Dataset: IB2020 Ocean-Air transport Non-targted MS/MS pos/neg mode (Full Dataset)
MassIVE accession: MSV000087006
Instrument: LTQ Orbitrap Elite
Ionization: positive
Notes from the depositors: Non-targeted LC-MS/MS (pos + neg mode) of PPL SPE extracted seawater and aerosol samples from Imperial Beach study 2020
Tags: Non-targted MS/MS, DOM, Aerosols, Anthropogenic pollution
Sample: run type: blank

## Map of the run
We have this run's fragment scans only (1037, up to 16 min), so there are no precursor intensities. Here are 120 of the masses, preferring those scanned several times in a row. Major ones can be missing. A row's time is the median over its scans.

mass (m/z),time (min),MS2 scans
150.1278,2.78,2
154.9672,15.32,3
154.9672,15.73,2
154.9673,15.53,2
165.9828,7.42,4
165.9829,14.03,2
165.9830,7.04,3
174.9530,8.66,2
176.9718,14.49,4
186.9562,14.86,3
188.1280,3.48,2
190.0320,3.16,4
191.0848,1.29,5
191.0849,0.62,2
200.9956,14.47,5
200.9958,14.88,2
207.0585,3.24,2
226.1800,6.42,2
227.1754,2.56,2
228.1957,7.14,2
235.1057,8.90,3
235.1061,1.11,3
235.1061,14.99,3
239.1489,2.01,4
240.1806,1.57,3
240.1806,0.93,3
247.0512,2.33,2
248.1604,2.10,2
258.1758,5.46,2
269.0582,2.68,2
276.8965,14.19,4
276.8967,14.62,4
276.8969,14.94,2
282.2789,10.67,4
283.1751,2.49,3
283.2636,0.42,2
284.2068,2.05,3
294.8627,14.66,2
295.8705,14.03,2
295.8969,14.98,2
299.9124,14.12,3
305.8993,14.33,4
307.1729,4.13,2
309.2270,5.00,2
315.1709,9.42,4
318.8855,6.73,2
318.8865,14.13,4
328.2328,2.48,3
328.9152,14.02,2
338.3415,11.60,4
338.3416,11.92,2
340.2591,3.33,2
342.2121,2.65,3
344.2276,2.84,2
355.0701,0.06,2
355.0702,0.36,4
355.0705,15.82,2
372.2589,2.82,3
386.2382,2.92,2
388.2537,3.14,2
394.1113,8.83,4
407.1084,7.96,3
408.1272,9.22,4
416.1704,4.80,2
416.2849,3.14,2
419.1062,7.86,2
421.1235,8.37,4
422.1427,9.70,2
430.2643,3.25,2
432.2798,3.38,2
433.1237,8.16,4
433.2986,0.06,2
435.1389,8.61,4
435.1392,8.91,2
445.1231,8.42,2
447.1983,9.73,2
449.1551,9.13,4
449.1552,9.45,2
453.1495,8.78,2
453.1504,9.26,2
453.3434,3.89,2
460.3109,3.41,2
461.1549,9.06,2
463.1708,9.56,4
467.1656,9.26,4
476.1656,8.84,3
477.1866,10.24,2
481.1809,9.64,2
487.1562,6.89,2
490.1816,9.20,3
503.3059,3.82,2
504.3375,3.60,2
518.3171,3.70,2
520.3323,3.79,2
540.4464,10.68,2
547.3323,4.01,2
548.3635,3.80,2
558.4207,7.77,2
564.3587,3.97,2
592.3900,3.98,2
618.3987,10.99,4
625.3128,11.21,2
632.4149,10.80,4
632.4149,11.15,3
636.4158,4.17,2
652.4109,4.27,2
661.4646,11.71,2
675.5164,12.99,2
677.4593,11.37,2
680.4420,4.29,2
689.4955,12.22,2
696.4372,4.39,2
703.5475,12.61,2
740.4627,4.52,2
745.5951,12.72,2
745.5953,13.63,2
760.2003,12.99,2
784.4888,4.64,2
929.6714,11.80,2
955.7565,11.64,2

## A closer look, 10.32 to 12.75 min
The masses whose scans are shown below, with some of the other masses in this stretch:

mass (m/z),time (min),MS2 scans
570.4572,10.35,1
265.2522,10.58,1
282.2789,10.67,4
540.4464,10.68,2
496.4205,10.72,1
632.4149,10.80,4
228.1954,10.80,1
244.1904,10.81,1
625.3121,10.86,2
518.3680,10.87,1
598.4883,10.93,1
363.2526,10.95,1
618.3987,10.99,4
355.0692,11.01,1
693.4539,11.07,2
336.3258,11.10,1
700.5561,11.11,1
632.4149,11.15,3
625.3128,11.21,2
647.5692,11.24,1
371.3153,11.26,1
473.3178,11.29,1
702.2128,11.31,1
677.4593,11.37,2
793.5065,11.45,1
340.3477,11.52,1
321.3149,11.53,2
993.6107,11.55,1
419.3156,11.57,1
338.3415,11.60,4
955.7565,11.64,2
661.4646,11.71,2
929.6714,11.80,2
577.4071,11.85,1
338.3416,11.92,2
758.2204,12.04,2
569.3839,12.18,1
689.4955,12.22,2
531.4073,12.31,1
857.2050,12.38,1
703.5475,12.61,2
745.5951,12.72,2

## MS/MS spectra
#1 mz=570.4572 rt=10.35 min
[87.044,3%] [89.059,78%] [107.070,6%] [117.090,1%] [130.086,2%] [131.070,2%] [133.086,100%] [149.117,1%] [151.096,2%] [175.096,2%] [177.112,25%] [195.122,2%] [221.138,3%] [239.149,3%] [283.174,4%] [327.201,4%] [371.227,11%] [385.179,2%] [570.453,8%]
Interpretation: Ion C29H64NO9+, likely [M+NH4]+ of C29H60O9; structure open. Confidence 0.95. Class: Organooxygen compounds.
Peaks:
- 89.059: C4H9O2+
- 107.070: C4H11O3+
- 133.086: C6H13O3+
- 177.112: C8H17O4+
- 283.174: C12H27O7+
- 327.201: C14H31O8+
- 371.227: C16H35O9+
- 570.453: C29H64NO9+ (precursor)
Ranked candidates for C29H60O9 [M+NH4]+:
- CCCCCCCCCCCC(C)OCCOCCOCCOCCOCCOCCOCCOCCO, p=0.26
- CCCCCCCCCCCCCOCCOCCOCCOCCOCCOCCOCCOCCO, p=0.14
- CCCCCCCCCCC(CC)OCCOCCOCCOCCOCCOCCOCCOCCO (in silico), p=0.04
- CCCCCCC(CCCCCC)OCCOCCOCCOCCOCCOCCOCCOCCO (in silico), p=0.03
- something else, p=0.53

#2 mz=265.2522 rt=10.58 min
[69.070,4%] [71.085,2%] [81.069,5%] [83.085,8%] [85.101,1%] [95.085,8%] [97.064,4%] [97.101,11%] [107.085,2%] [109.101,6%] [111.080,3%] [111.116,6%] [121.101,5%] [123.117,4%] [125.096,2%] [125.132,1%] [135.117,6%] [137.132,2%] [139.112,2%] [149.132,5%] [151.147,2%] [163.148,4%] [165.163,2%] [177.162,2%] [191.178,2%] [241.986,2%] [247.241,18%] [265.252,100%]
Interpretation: Composition C18H33O+; not identified further. Confidence 1.00. Class: Fatty Acyls.
Peaks:
- 69.070: C5H9+
- 71.085: C5H11+
- 81.069: C6H9+
- 83.085: C6H11+
- 85.101: C6H13+
- 95.085: C7H11+
- 97.064: C6H9O+
- 97.101: C7H13+
- 107.085: C8H11+
- 109.101: C8H13+
- 111.080: C7H11O+
- 111.116: C8H15+
- 121.101: C9H13+
- 123.117: C9H15+
- 125.096: C8H13O+
- 125.132: C9H17+
- 135.117: C10H15+
- 137.132: C10H17+
- 139.112: C9H15O+
- 149.132: C11H17+
- 151.147: C11H19+
- 163.148: C12H19+
- 165.163: C12H21+
- 177.162: C13H21+ loss of C5H12O
- 191.178: C14H23+ loss of C4H10O
- 247.241: C18H31+ loss of H2O
- 265.252: C18H33O+ (precursor)

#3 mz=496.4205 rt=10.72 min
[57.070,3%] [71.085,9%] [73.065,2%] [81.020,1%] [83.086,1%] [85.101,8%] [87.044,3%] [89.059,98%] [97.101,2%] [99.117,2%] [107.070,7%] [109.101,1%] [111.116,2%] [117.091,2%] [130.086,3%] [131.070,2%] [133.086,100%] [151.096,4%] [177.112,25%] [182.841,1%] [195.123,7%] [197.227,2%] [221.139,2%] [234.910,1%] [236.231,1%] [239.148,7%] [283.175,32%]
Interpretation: Ion C26H58NO7+, likely [M+NH4]+ of C26H54O7; structure open. Confidence 0.90. Class: Organooxygen compounds.
Peaks:
- 71.085: C5H11+
- 85.101: C6H13+
- 107.070: C4H11O3+
- 151.096: C6H15O4+
- 195.123: C8H19O5+
- 239.148: C10H23O6+
- 283.175: C12H27O7+

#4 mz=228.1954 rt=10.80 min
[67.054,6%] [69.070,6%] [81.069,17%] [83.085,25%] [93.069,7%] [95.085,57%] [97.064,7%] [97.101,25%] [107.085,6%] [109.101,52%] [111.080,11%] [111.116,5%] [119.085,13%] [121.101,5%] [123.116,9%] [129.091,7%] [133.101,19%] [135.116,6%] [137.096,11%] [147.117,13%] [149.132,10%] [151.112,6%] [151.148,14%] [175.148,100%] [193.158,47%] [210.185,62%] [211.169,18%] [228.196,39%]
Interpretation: Composition C13H26NO2+; not identified further. Confidence 1.00. Class: Fatty Acyls.
Peaks:
- 67.054: C5H7+
- 69.070: C5H9+
- 81.069: C6H9+
- 83.085: C6H11+
- 93.069: C7H9+
- 95.085: C7H11+
- 97.064: C6H9O+
- 97.101: C7H13+
- 107.085: C8H11+
- 109.101: C8H13+
- 111.080: C7H11O+
- 111.116: C8H15+
- 119.085: C9H11+
- 121.101: C9H13+
- 123.116: C9H15+
- 129.091: C7H13O2+ loss of C6H13N
- 133.101: C10H13+
- 135.116: C10H15+
- 147.117: C11H15+
- 149.132: C11H17+
- 151.112: C10H15O+
- 151.148: C11H19+ loss of C2H7NO2
- 175.148: C13H19+ loss of 2 H2O + NH3
- 193.158: C13H21O+ loss of H2O + NH3
- 210.185: C13H24NO+ loss of H2O
- 211.169: C13H23O2+ loss of NH3
- 228.196: C13H26NO2+ (precursor)

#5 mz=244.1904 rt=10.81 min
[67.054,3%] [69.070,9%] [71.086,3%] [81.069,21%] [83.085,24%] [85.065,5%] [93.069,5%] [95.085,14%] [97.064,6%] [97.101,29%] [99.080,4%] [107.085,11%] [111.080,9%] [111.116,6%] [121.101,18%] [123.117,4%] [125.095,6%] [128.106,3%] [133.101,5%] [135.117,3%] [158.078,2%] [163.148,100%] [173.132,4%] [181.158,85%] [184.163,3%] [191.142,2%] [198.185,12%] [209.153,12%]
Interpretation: Composition C13H26NO3+; not identified further. Confidence 1.00.
Peaks:
- 69.070: C5H9+
- 81.069: C6H9+
- 83.085: C6H11+
- 85.065: C5H9O+
- 93.069: C7H9+
- 95.085: C7H11+
- 97.064: C6H9O+
- 97.101: C7H13+
- 107.085: C8H11+
- 111.080: C7H11O+
- 111.116: C8H15+
- 121.101: C9H13+
- 125.095: C8H13O+
- 133.101: C10H13+
- 163.148: C12H19+
- 181.158: C12H21O+ loss of CH5NO2
- 198.185: C12H24NO+ loss of CH2O2
- 209.153: C13H21O2+ loss of H2O + NH3

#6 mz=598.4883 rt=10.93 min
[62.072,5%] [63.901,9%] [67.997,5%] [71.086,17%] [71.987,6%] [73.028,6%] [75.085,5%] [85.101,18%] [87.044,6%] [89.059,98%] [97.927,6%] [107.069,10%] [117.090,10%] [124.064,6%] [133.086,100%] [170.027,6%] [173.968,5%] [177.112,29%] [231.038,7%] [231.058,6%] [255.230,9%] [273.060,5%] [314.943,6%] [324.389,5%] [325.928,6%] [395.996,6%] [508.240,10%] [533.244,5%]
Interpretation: Ion C31H68NO9+, likely [M+NH4]+ of C31H64O9; structure open. Confidence 0.91. Class: Organooxygen compounds.
Peaks:
- 71.086: C5H11+
- 73.028: C3H5O2+
- 85.101: C6H13+
- 87.044: C4H7O2+
- 107.069: C4H11O3+
- 117.090: C6H13O2+
- 255.230: C16H31O2+
Ranked candidates for C31H64O9 [M+NH4]+:
- CCCCCCCCCCCCCCCOCCOCCOCCOCCOCCOCCOCCOCCO, p=0.48
- CC(C)CCCC(C)CCCC(C)CCOCCOCCOCCOCCOCCOCCOCCOCCO, p=0.05
- CCCCCCCCCCCCCOCC(C)OCC(C)OCCOCCOCCOCCOCCOCCO, p=0.03
- something else, p=0.44

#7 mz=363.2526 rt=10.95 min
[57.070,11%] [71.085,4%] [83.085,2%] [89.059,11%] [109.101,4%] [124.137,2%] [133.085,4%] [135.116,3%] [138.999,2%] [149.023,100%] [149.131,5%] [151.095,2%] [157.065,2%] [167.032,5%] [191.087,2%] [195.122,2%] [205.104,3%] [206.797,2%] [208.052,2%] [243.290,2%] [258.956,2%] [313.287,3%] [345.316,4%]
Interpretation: Ion C22H35O4+, likely [M+H]+ of C22H34O4; structure open. Confidence 0.94. Class: Benzene and substituted derivatives.
Peaks:
- 57.070: C4H9+
- 149.023: C8H5O3+
- 149.131: C11H17+
Ranked candidates for C22H34O4 [M+H]+:
- Diisoheptyl phthalate, CC(C)CCCCOC(=O)c1ccccc1C(=O)OCCCCC(C)C, p=0.20
- Diheptyl phthalate, CCCCCCCOC(=O)c1ccccc1C(=O)OCCCCCCC, p=0.20
- bis(2,4-dimethylpentan-3-yl) benzene-1,2-dicarboxylate, CC(C)C(OC(=O)c1ccccc1C(=O)OC(C(C)C)C(C)C)C(C)C, p=0.05
- something else, p=0.55

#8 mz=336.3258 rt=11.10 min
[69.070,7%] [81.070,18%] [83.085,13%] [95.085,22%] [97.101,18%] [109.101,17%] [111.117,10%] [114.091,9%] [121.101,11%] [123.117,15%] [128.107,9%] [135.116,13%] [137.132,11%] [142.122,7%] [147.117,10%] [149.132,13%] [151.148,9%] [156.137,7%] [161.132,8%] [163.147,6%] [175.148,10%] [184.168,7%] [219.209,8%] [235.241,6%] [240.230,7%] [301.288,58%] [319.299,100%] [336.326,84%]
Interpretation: Composition C22H42NO+; not identified further. Confidence 0.98.
Peaks:
- 69.070: C5H9+
- 81.070: C6H9+
- 83.085: C6H11+
- 95.085: C7H11+
- 97.101: C7H13+
- 109.101: C8H13+
- 111.117: C8H15+
- 114.091: C6H12NO+
- 121.101: C9H13+
- 123.117: C9H15+
- 128.107: C7H14NO+
- 135.116: C10H15+
- 137.132: C10H17+
- 142.122: C8H16NO+
- 147.117: C11H15+
- 149.132: C11H17+
- 151.148: C11H19+
- 156.137: C9H18NO+
- 161.132: C12H17+
- 175.148: C13H19+
- 219.209: C16H27+
- 235.241: C17H31+
- 301.288: C22H37+ loss of H2O + NH3
- 319.299: C22H39O+ loss of NH3
- 336.326: C22H42NO+ (precursor)

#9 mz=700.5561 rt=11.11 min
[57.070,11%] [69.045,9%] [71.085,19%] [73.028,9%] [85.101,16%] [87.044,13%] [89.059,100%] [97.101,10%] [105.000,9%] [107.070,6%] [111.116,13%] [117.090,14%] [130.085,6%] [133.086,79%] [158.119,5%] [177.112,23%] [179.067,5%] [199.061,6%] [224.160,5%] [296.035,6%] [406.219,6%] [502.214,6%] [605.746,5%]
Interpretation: Ion C36H78NO11+, likely [M+NH4]+ of C36H74O11; structure open. Confidence 0.94. Class: Organooxygen compounds.
Peaks:
- 57.070: C4H9+
- 71.085: C5H11+
- 73.028: C3H5O2+
- 85.101: C6H13+
- 87.044: C4H7O2+
- 89.059: C4H9O2+
- 97.101: C7H13+
- 107.070: C4H11O3+
- 111.116: C8H15+
- 117.090: C6H13O2+
- 133.086: C6H13O3+
- 177.112: C8H17O4+
Ranked candidates for C36H74O11 [M+NH4]+:
- CCCCCCCCCCCCCCCCOCCOCCOCCOCCOCCOCCOCCOCCOCCOCCO, p=0.51
- something else, p=0.49

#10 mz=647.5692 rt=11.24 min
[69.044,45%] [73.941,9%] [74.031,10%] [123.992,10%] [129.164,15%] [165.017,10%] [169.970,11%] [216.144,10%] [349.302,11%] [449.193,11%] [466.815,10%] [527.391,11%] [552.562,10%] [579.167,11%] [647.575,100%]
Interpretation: Tentative composition C38H76N2NaO4+. This ion alone may not settle the call.

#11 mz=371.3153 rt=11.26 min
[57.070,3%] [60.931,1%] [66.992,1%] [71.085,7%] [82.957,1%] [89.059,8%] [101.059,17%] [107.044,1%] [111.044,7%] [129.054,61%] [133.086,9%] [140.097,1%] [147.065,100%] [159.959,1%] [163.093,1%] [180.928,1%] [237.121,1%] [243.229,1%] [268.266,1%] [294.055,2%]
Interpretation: Level 2: Di(2-ethylhexyl) adipate | C22H42O4 | [M+H]+ | CCCCC(CC)COC(=O)CCCCC(=O)OCC(CC)CCCC. Class: Lipids and lipid-like molecules > Fatty Acyls.
Peaks:
- 57.070: C4H9+ from *CCCC
- 71.085: C5H11+
- 101.059: C5H9O2+
- 111.044: C6H7O2+
- 129.054: C6H9O3+
- 147.065: C6H11O4+

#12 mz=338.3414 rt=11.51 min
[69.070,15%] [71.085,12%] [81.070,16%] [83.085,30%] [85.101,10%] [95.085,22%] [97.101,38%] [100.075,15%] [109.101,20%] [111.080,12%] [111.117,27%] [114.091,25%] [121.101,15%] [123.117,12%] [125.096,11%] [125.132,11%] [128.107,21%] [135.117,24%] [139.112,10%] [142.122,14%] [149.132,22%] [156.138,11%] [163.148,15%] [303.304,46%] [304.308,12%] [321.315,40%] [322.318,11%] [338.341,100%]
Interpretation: FA 22:1 amide, C22H43NO, [M+H]+ (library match). Class: fatty acid amide.
Peaks:
- 69.070: C5H9+
- 71.085: C5H11+
- 81.070: C6H9+
- 83.085: C6H11+
- 85.101: C6H13+
- 95.085: C7H11+
- 97.101: C7H13+
- 100.075: C5H10NO+
- 109.101: C8H13+
- 111.080: C7H11O+
- 111.117: C8H15+
- 114.091: C6H12NO+
- 121.101: C9H13+
- 123.117: C9H15+
- 125.096: C8H13O+
- 125.132: C9H17+
- 128.107: C7H14NO+
- 135.117: C10H15+
- 139.112: C9H15O+
- 142.122: C8H16NO+
- 149.132: C11H17+
- 156.138: C9H18NO+
- 163.148: C12H19+
- 303.304: C22H39+ loss of H2O + NH3
- 321.315: C22H41O+ loss of NH3
- 338.341: C22H44NO+ (precursor)

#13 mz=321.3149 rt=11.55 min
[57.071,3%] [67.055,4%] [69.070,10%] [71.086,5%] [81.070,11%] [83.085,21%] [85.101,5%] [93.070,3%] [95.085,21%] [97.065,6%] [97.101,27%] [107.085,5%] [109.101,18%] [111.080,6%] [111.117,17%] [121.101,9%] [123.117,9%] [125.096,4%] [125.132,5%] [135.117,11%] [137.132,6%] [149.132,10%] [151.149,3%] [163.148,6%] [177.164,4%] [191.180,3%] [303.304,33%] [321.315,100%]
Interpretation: Elutes with scan 12, and together they fit one molecule, C22H43NO, as [M+H]+ there and [M+H-NH3]+ here. The ion is then C22H41O+.
Peaks:
- 67.055: C5H7+
- 69.070: C5H9+
- 71.086: C5H11+
- 81.070: C6H9+
- 83.085: C6H11+
- 85.101: C6H13+
- 93.070: C7H9+
- 95.085: C7H11+
- 97.065: C6H9O+
- 97.101: C7H13+
- 107.085: C8H11+
- 109.101: C8H13+
- 111.080: C7H11O+
- 111.117: C8H15+
- 121.101: C9H13+
- 123.117: C9H15+
- 125.096: C8H13O+
- 125.132: C9H17+
- 135.117: C10H15+
- 137.132: C10H17+
- 149.132: C11H17+
- 151.149: C11H19+
- 163.148: C12H19+
- 191.180: C14H23+
- 303.304: C22H39+ loss of H2O
- 321.315: C22H41O+ (precursor)

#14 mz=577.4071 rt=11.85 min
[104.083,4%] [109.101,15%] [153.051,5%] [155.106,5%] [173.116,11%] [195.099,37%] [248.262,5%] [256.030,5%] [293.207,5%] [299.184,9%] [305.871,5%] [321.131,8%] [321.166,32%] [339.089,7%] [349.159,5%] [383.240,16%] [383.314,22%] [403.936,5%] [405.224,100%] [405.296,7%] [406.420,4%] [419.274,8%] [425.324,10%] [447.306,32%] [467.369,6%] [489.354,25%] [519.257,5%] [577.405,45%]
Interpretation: Ion C32H58NaO7+, likely [M+Na]+ of C32H58O7; structure open. Confidence 0.94. Class: Glycerolipids.
Peaks:
- 109.101: C8H13+
- 153.051: C6H10NaO3+
- 155.106: C9H15O2+
- 173.116: C9H17O3+
- 195.099: C9H16NaO3+
- 293.207: C16H30NaO3+
- 299.184: C16H27O5+
- 321.166: C16H26NaO5+
- 383.240: C19H36NaO6+
- 383.314: C23H43O4+
- 405.224: C21H34NaO6+
- 405.296: C23H42NaO4+
- 419.274: C23H40NaO5+
- 425.324: C23H46NaO5+
- 447.306: C25H44NaO5+
- 467.369: C26H52NaO5+
- 489.354: C28H50NaO5+ loss of C4H8O2
- 577.405: C32H58NaO7+ (precursor)

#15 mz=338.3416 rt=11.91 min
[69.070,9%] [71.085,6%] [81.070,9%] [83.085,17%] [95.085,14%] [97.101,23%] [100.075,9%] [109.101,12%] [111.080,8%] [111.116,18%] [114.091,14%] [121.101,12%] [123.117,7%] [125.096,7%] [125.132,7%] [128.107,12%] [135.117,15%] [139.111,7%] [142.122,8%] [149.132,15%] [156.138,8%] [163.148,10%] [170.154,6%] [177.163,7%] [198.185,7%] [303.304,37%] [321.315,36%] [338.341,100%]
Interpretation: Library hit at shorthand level: FA 22:1 amide | C22H43NO | [M+H]+. Class: fatty acid amide.
Peaks:
- 69.070: C5H9+
- 71.085: C5H11+
- 81.070: C6H9+
- 83.085: C6H11+
- 95.085: C7H11+
- 97.101: C7H13+
- 100.075: C5H10NO+
- 109.101: C8H13+
- 111.080: C7H11O+
- 111.116: C8H15+
- 114.091: C6H12NO+
- 121.101: C9H13+
- 123.117: C9H15+
- 125.096: C8H13O+
- 125.132: C9H17+
- 128.107: C7H14NO+
- 135.117: C10H15+
- 139.111: C9H15O+
- 142.122: C8H16NO+
- 149.132: C11H17+
- 156.138: C9H18NO+
- 163.148: C12H19+
- 170.154: C10H20NO+
- 177.163: C13H21+
- 198.185: C12H24NO+
- 303.304: C22H39+ loss of H2O + NH3
- 321.315: C22H41O+ loss of NH3
- 338.341: C22H44NO+ (precursor)

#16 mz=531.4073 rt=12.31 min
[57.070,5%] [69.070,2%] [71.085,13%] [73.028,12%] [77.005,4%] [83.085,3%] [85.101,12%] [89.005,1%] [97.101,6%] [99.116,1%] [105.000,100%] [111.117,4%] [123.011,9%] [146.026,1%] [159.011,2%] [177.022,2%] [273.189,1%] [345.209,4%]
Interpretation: C30H58O5S, [M+H]+: CCCCCCCCCCCCOC(=O)CCSCCC(=O)OCCCCCCC(O)CCCCC or an isomer (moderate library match). Branching and double-bond position are not determined by this spectrum. Compound class: Organic acids and derivatives > Carboxylic acids and derivatives.
Peaks:
- 71.085: C5H11+
- 73.028: C3H5O2+
- 77.005: C2H5OS+
- 83.085: C6H11+
- 85.101: C6H13+
- 89.005: C3H5OS+
- 97.101: C7H13+
- 99.116: C7H15+
- 105.000: C3H5O2S+
- 111.117: C8H15+
- 123.011: C3H7O3S+
- 159.011: C6H7O3S+
- 177.022: C6H9O4S+
- 345.209: C18H33O4S+

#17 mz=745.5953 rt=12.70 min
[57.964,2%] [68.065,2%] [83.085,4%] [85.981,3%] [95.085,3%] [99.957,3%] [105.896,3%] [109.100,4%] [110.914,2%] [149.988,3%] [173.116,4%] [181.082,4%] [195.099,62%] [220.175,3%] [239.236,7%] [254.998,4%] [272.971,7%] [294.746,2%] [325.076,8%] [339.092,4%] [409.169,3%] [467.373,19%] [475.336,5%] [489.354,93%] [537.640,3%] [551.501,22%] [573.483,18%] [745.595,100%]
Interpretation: Ion C44H82NaO7+, likely [M+Na]+ of C44H82O7; structure open. Confidence 0.94. Class: Glycerolipids.
Peaks:
- 83.085: C6H11+
- 109.100: C8H13+
- 181.082: C8H14NaO3+
- 195.099: C9H16NaO3+
- 239.236: C16H31O+
- 489.354: C28H50NaO5+
- 573.483: C35H66NaO4+
- 745.595: C44H82NaO7+ (precursor)
Ranked candidates for C44H82O7 [M+Na]+:
- CCCCCCCCCCCCCCCC(=O)OCC(COC(=O)CCCCCCCCCCCCCCC)OC(=O)CC(C)C(C)C(C)C=O, p=0.05
- something else, p=0.95

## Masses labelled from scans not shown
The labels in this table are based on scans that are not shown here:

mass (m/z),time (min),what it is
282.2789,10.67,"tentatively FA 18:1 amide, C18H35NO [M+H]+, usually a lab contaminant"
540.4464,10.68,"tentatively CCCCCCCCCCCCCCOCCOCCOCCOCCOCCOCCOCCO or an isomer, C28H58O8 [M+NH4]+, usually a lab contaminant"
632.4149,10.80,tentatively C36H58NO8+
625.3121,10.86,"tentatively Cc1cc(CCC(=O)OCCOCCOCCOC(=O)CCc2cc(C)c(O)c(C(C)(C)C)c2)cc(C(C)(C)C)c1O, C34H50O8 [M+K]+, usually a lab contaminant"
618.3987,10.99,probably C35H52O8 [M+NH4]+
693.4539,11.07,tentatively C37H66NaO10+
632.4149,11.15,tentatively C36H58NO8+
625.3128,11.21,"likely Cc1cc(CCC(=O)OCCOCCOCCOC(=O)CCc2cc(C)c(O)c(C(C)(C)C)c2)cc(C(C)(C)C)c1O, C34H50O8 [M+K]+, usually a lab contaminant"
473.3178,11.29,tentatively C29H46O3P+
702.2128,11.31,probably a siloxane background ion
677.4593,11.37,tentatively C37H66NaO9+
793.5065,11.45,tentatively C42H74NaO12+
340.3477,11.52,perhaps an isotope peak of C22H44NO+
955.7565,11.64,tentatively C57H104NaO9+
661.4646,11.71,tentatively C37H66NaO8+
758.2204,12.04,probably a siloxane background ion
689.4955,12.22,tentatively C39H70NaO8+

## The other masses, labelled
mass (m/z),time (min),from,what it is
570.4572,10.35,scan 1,probably C29H60O9 [M+NH4]+
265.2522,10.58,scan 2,C18H33O+
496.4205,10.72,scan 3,probably C26H54O7 [M+NH4]+
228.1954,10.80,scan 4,C13H26NO2+
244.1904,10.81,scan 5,C13H26NO3+
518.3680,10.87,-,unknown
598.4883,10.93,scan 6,probably C31H64O9 [M+NH4]+
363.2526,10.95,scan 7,probably C22H34O4 [M+H]+
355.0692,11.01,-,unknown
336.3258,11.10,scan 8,C22H42NO+
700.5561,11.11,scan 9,probably C36H74O11 [M+NH4]+
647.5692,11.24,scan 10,tentatively C38H76N2NaO4+
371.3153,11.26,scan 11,"putatively Di(2-ethylhexyl) adipate, C22H42O4 [M+H]+, usually a lab contaminant"
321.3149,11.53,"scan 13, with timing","probably [M+H-NH3]+ of the molecule that gives 338.3415 (putatively FA 22:1 amide), usually a lab contaminant"
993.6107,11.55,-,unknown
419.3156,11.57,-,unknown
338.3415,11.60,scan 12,"putatively FA 22:1 amide, C22H43NO [M+H]+, usually a lab contaminant"
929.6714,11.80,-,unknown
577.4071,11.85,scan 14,probably C32H58O7 [M+Na]+
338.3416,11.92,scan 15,"putatively FA 22:1 amide, C22H43NO [M+H]+, usually a lab contaminant"
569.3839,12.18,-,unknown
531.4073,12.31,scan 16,"tentatively CCCCCCCCCCCCOC(=O)CCSCCC(=O)OCCCCCCC(O)CCCCC or an isomer, C30H58O5S [M+H]+, usually a lab contaminant"
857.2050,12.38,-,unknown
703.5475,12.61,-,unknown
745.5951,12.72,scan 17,probably C44H82O7 [M+Na]+

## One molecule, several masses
- At 11.60 min, 2 masses probably come from one molecule, putatively FA 22:1 amide (C22H43NO), usually a lab contaminant: 338.3415 [M+H]+ and 321.3149 [M+H-NH3]+.